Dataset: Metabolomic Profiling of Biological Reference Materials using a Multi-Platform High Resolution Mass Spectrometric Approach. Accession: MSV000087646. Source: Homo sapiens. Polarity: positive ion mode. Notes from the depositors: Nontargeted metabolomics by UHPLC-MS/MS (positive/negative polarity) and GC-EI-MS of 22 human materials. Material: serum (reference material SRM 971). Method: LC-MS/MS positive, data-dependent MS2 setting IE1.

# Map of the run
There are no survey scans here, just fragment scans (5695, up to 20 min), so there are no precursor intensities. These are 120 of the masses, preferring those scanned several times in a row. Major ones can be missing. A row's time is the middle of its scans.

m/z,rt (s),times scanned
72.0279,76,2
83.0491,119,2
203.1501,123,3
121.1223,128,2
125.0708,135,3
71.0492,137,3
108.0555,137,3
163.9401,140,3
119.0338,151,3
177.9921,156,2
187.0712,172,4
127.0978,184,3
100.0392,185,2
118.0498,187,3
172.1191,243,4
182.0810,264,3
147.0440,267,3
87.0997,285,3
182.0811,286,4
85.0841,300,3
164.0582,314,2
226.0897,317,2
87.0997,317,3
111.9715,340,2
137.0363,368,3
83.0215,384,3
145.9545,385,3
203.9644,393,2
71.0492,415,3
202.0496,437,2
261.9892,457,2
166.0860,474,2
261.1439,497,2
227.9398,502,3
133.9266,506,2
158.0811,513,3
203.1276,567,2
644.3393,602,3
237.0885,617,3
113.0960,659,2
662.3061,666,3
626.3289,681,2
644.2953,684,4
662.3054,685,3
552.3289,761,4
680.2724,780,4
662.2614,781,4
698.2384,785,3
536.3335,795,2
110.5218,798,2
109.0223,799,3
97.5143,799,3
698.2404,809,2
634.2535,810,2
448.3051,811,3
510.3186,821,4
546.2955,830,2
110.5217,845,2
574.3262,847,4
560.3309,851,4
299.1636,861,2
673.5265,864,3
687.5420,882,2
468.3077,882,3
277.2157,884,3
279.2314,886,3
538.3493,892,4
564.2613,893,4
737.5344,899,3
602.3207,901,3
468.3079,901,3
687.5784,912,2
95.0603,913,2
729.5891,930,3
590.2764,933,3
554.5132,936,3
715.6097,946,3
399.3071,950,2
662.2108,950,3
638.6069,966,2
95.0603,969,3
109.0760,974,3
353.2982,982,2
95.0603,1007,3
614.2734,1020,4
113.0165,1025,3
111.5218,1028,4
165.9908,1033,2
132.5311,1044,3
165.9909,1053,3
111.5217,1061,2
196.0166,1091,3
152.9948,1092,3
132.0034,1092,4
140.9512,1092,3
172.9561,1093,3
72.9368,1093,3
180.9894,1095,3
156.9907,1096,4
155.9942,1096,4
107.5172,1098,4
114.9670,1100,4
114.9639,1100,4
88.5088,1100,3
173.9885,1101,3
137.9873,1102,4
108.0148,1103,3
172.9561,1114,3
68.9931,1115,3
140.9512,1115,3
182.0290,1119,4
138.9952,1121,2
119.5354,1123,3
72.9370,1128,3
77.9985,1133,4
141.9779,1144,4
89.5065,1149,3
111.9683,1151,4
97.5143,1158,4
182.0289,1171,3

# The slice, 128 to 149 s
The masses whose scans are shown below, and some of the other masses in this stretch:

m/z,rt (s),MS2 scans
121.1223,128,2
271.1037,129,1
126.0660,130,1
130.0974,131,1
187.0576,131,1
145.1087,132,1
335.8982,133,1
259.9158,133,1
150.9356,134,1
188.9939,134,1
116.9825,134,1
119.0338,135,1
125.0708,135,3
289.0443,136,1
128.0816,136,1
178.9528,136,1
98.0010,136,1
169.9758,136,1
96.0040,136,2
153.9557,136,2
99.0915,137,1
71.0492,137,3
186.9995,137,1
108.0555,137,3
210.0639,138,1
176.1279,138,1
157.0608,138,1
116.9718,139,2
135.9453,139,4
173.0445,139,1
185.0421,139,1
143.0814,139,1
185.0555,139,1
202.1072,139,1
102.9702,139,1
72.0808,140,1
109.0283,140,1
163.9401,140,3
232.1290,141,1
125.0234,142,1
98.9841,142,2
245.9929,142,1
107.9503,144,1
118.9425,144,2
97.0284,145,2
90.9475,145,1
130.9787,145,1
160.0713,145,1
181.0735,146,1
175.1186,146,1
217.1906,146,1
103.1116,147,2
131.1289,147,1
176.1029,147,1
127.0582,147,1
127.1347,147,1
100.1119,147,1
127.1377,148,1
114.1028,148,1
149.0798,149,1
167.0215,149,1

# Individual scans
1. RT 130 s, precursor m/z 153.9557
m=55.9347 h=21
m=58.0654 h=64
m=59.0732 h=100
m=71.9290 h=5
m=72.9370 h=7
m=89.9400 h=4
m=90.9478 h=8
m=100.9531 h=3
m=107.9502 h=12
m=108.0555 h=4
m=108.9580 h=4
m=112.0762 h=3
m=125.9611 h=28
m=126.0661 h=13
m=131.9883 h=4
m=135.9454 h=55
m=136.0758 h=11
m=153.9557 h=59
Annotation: Likely iron adduct ion: FeCH6O5+.

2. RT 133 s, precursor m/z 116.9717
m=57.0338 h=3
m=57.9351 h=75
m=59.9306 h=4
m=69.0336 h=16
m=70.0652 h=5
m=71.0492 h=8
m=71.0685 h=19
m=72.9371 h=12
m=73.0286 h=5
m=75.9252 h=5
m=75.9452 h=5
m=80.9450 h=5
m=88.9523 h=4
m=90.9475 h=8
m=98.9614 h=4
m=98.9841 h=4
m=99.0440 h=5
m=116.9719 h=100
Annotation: Formula: undetermined. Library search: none.

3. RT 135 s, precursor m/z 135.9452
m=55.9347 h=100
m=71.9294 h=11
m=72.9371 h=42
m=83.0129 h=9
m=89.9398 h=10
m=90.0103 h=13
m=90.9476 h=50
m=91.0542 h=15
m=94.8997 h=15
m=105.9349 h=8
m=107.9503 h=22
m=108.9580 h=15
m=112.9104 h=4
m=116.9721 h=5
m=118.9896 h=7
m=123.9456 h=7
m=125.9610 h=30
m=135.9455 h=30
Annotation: Reads as inorganic or metal-containing ion.

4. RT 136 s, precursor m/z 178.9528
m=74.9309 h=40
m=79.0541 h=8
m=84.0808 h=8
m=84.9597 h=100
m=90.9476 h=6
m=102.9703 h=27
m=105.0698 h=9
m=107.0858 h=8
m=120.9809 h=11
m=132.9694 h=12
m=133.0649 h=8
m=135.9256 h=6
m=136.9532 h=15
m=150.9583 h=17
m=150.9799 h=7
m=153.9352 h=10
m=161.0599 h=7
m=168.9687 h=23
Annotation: Reads as inorganic or metal-containing ion.

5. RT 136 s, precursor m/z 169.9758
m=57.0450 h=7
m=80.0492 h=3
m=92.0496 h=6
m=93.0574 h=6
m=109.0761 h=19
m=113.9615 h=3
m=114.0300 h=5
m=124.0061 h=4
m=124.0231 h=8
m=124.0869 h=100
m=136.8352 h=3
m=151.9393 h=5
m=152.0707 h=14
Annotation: Formula: undetermined. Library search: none.

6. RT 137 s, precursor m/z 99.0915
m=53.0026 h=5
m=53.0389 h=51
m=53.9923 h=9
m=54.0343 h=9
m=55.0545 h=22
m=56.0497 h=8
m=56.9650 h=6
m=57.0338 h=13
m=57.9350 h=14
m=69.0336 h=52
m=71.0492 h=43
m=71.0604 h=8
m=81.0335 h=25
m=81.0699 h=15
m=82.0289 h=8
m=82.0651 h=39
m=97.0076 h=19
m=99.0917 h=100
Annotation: C5H11N2+; most likely C5H10N2 as [M+H]+. No structure assigned.

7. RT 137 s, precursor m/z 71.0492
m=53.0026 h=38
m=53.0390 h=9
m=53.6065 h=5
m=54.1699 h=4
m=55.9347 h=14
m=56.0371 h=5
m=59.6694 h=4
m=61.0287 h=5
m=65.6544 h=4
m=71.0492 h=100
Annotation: Best ion formula, uncertain: C4H7O+.

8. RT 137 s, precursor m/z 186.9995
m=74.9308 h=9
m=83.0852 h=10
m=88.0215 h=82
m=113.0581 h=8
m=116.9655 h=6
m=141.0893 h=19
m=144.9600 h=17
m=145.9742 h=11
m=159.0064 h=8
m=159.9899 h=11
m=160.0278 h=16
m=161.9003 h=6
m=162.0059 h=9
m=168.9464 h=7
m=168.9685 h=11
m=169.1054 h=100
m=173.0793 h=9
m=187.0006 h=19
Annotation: Losses from the precursor: HCN to 159.9899. Formula: undetermined. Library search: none.

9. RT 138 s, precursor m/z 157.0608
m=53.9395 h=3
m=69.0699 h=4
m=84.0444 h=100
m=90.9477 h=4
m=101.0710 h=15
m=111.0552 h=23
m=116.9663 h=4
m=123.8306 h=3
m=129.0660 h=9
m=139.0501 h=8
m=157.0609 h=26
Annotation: Ion formula C6H9N2O3+; adduct and structure open.
Assigned peaks: 157.0609 = C6H9N2O3+ precursor; 139.0501 = C6H7N2O2+; 129.0660 = C5H9N2O2+; 111.0552 = C5H7N2O+; 101.0710 = C4H9N2O+; 84.0444 = C4H6NO+; 69.0699 = C5H9+

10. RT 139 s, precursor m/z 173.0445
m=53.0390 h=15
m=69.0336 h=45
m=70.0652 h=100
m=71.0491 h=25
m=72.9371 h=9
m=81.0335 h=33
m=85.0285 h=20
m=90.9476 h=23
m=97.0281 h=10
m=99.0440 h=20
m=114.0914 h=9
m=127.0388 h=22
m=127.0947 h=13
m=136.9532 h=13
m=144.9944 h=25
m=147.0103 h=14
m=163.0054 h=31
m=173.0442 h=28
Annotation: Losses from the precursor: CH2O2 to 127.0388, C2H2O3 to 99.0440. Low-mass fragments fit 127.0388 C6H7O3+, 99.0440 C5H7O2+, 97.0281 C5H5O2+, 85.0285 C4H5O2+, 81.0335 C5H5O+, 71.0491 C4H7O+, 69.0336 C4H5O+, 53.0390 C4H5+. Formula: undetermined. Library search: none.

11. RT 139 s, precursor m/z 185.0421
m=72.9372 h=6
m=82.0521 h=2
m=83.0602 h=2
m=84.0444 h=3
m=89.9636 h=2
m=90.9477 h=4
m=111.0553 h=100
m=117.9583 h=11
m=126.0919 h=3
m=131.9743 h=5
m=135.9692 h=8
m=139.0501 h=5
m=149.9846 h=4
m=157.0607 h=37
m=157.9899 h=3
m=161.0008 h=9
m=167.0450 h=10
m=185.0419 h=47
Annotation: Best ion formula, uncertain: C6H10NaO5+. A better scan would help confirm this. Some main peaks are unassigned, so the spectrum may be mixed.

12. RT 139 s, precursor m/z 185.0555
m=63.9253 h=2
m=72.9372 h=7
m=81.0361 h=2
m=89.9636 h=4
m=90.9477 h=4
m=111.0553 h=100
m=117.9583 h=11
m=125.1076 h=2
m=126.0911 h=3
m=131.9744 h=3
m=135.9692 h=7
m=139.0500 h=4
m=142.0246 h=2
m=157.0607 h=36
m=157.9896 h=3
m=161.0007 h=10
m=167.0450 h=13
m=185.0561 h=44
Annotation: Best ion formula, uncertain: C7H9N2O4+. This ion alone may not settle the call.
Assigned peaks: 185.0561 = C7H9N2O4+ precursor; 167.0450 = C7H7N2O3+; 157.0607 = C6H9N2O3+; 111.0553 = C5H7N2O+

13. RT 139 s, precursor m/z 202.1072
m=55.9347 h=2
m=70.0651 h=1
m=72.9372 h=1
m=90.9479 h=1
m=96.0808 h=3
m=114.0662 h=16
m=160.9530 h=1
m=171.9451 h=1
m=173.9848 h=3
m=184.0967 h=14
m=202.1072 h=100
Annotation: Best ion formula, uncertain: C9H16NO4+.

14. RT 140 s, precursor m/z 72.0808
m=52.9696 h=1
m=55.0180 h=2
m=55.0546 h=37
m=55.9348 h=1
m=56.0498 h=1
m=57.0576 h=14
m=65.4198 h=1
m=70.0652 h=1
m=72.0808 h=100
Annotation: Ion formula C4H10N+; adduct and structure open. May be an in-source fragment.
Assigned peaks: 72.0808 = C4H10N+ precursor; 55.0546 = C4H7+

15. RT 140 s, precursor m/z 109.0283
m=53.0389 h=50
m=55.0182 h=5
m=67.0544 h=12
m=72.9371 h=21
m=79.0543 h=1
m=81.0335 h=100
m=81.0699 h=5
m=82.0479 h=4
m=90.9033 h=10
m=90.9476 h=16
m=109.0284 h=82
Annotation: Ion formula C6H5O2+; adduct and structure open.
Structure candidates, most likely first: 5-Hydroxymethyl-2-furancarboxaldehyde, O=Cc1ccc(CO)o1 as [M+H-H2O]+: 0.09; pyrylium-3-carbaldehyde, O=Cc1ccc[o+]c1 as [M]+: 0.04; 1,4-benzoquinone, O=C1C=CC(=O)C=C1 as [M+H]+: 0.04; 4-oxohexa-2,5-dienoic acid, C=CC(=O)C=CC(=O)O as [M+H-H2O]+: 0.04; not listed: 0.79
Assigned peaks: 109.0284 = C6H5O2+ precursor; 81.0335 = C5H5O+; 55.0182 = C3H3O+; 53.0389 = C4H5+

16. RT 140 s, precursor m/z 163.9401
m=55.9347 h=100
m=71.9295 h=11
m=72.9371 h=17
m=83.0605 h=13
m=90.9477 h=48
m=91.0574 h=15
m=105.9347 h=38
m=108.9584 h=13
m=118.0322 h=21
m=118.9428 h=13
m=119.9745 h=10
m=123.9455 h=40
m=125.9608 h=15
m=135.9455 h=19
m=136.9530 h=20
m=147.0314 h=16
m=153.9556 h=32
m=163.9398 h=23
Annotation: Reads as inorganic or metal-containing ion.

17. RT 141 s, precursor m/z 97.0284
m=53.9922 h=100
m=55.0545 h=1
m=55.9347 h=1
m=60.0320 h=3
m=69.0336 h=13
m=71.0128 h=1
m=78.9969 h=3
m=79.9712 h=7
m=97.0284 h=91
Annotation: Best ion formula, uncertain: C5H5O2+.

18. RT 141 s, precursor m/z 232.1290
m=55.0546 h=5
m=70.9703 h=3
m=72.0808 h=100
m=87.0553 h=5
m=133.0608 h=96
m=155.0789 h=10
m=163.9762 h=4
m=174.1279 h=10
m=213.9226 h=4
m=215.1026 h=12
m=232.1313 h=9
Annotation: C9H18N3O4+; most likely C9H17N3O4 as [M+H]+. No structure assigned. Likely class: Carboxylic acids and derivatives.
Structure candidates for C9H17N3O4 [M+H]+, most likely first: H-Val-Asn-OH, CC(C)C(N)C(=O)NC(CC(N)=O)C(=O)O: 0.48; not listed: 0.52
Assigned peaks: 232.1313 = C9H18N3O4+ precursor; 215.1026 = C9H15N2O4+; 133.0608 = C4H9N2O3+; 87.0553 = C3H7N2O+; 72.0808 = C4H10N+; 55.0546 = C4H7+

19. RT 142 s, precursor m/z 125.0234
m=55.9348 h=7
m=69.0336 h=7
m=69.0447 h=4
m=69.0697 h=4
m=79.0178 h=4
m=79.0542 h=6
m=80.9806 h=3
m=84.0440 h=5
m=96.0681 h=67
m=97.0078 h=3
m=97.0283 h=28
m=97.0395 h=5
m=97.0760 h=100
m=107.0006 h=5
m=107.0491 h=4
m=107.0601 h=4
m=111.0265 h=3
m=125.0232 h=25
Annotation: Best ion formula, uncertain: C6H5O3+. The call may need more than this one scan.

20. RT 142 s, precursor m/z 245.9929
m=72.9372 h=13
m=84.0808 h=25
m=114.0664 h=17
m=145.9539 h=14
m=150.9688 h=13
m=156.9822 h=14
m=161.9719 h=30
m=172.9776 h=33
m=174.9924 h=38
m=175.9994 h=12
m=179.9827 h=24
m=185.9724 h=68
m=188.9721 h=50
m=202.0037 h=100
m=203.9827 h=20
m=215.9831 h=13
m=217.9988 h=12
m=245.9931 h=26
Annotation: Likely iron adduct ion: FeC6H10N2O5+.

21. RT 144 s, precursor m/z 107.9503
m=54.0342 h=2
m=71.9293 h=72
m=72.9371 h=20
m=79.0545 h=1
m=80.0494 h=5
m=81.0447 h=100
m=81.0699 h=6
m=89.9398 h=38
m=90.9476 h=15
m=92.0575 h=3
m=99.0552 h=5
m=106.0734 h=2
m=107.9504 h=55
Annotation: Reads as inorganic or metal-containing ion.

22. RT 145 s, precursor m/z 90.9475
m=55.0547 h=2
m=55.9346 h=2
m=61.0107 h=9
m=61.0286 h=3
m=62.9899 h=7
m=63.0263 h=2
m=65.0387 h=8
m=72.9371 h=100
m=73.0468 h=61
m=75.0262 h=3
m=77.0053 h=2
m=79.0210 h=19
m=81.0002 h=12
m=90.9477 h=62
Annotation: Losses from the precursor: H2O to 72.9371. Formula: undetermined. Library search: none.

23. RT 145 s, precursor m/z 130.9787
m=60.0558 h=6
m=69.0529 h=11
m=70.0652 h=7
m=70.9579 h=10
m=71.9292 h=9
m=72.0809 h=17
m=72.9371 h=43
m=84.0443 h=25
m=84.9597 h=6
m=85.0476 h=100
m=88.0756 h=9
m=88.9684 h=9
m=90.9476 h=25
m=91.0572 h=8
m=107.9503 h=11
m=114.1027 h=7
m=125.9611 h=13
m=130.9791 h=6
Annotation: Reads as inorganic or metal-containing ion.

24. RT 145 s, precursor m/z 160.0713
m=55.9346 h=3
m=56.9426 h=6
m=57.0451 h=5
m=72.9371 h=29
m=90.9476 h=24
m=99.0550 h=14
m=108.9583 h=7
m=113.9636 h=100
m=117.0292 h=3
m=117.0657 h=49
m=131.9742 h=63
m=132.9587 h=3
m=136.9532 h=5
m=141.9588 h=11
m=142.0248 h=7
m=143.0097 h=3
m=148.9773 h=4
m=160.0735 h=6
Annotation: Losses from the precursor: HNCO to 117.0657. Low-mass fragments fit 117.0657 C4H9N2O2+, 99.0550 C4H7N2O+. Formula: undetermined. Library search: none.

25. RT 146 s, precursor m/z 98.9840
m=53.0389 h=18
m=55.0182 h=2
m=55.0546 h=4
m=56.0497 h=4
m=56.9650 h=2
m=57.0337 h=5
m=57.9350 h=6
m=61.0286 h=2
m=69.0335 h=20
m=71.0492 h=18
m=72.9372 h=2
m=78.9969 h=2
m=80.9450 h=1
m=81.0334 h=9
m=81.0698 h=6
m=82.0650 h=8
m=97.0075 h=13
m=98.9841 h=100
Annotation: Formula: undetermined. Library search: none.

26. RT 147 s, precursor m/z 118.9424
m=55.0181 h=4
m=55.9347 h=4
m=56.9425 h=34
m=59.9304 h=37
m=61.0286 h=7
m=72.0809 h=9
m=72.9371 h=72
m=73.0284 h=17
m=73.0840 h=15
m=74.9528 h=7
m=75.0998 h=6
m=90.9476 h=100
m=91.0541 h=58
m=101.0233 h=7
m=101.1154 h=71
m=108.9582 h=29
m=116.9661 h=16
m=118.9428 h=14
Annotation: Reads as inorganic or metal-containing ion.

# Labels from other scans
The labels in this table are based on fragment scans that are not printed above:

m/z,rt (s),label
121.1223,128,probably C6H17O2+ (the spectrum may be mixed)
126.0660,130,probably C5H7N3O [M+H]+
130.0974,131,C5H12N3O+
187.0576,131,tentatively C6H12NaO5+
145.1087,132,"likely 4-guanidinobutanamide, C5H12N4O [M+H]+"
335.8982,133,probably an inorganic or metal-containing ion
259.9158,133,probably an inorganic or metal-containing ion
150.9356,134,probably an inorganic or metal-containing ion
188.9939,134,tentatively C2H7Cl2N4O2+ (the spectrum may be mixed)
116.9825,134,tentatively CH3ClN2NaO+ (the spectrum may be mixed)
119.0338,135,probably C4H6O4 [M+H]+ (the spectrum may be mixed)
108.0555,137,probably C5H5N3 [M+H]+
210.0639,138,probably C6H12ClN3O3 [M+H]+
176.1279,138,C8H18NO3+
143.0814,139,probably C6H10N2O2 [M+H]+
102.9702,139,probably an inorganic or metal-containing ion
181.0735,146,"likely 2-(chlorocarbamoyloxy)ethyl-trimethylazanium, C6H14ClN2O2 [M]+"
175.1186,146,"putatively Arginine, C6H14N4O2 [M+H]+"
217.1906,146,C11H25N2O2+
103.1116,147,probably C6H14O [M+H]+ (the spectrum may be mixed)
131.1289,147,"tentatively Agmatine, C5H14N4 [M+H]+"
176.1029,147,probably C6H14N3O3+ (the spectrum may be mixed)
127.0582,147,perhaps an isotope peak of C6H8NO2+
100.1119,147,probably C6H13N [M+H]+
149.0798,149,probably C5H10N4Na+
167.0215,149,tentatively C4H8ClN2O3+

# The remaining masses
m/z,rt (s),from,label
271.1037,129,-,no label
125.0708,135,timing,probably [M+H-H2O]+ of the molecule that gives 143.0814 (C6H10N2O2)
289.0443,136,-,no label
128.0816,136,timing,probably [M+H-NH3]+ of the molecule that gives 145.1087 (likely 4-guanidinobutanamide)
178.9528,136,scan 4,probably an inorganic or metal-containing ion
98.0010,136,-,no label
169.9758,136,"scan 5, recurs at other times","no label (perhaps background, or a peak's tail)"
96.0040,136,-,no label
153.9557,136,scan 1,probably an iron adduct ion
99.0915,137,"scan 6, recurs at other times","probably C5H10N2 [M+H]+ (perhaps background, or a peak's tail)"
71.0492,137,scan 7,tentatively C4H7O+
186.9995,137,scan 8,no label
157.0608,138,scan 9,C6H9N2O3+
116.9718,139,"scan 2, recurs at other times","no label (perhaps background, or a peak's tail)"
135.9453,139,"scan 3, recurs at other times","probably an inorganic or metal-containing ion (perhaps background, or a peak's tail)"
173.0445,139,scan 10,no label
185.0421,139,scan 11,tentatively C6H10NaO5+ (the spectrum may be mixed)
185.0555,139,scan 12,tentatively C7H9N2O4+
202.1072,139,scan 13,tentatively C9H16NO4+
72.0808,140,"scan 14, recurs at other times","C4H10N+ (perhaps background, or a peak's tail)"
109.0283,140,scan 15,C6H5O2+
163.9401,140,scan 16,probably an inorganic or metal-containing ion
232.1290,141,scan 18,probably C9H17N3O4 [M+H]+
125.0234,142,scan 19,tentatively C6H5O3+
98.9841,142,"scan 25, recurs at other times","no label (perhaps background, or a peak's tail)"
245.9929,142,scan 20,probably an iron adduct ion
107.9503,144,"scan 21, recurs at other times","probably an inorganic or metal-containing ion (perhaps background, or a peak's tail)"
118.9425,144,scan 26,probably an inorganic or metal-containing ion
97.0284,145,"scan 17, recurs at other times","tentatively C5H5O2+ (perhaps background, or a peak's tail)"
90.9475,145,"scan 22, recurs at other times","no label (perhaps background, or a peak's tail)"
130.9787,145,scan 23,probably an inorganic or metal-containing ion
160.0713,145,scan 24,no label
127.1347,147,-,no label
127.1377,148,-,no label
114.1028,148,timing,probably [M+H-NH3]+ of the molecule that gives 131.1289 (tentatively Agmatine)

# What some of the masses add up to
- At 132 s, 2 masses probably come from one molecule, likely 4-guanidinobutanamide (C5H12N4O): 145.1087 [M+H]+ and 128.0816 [M+H-NH3]+.
- At 139 s, 2 masses probably come from one molecule, C6H10N2O2: 143.0814 [M+H]+ and 125.0708 [M+H-H2O]+.
- At 147 s, 2 masses probably come from one molecule, tentatively Agmatine (C5H14N4): 131.1289 [M+H]+ and 114.1028 [M+H-NH3]+.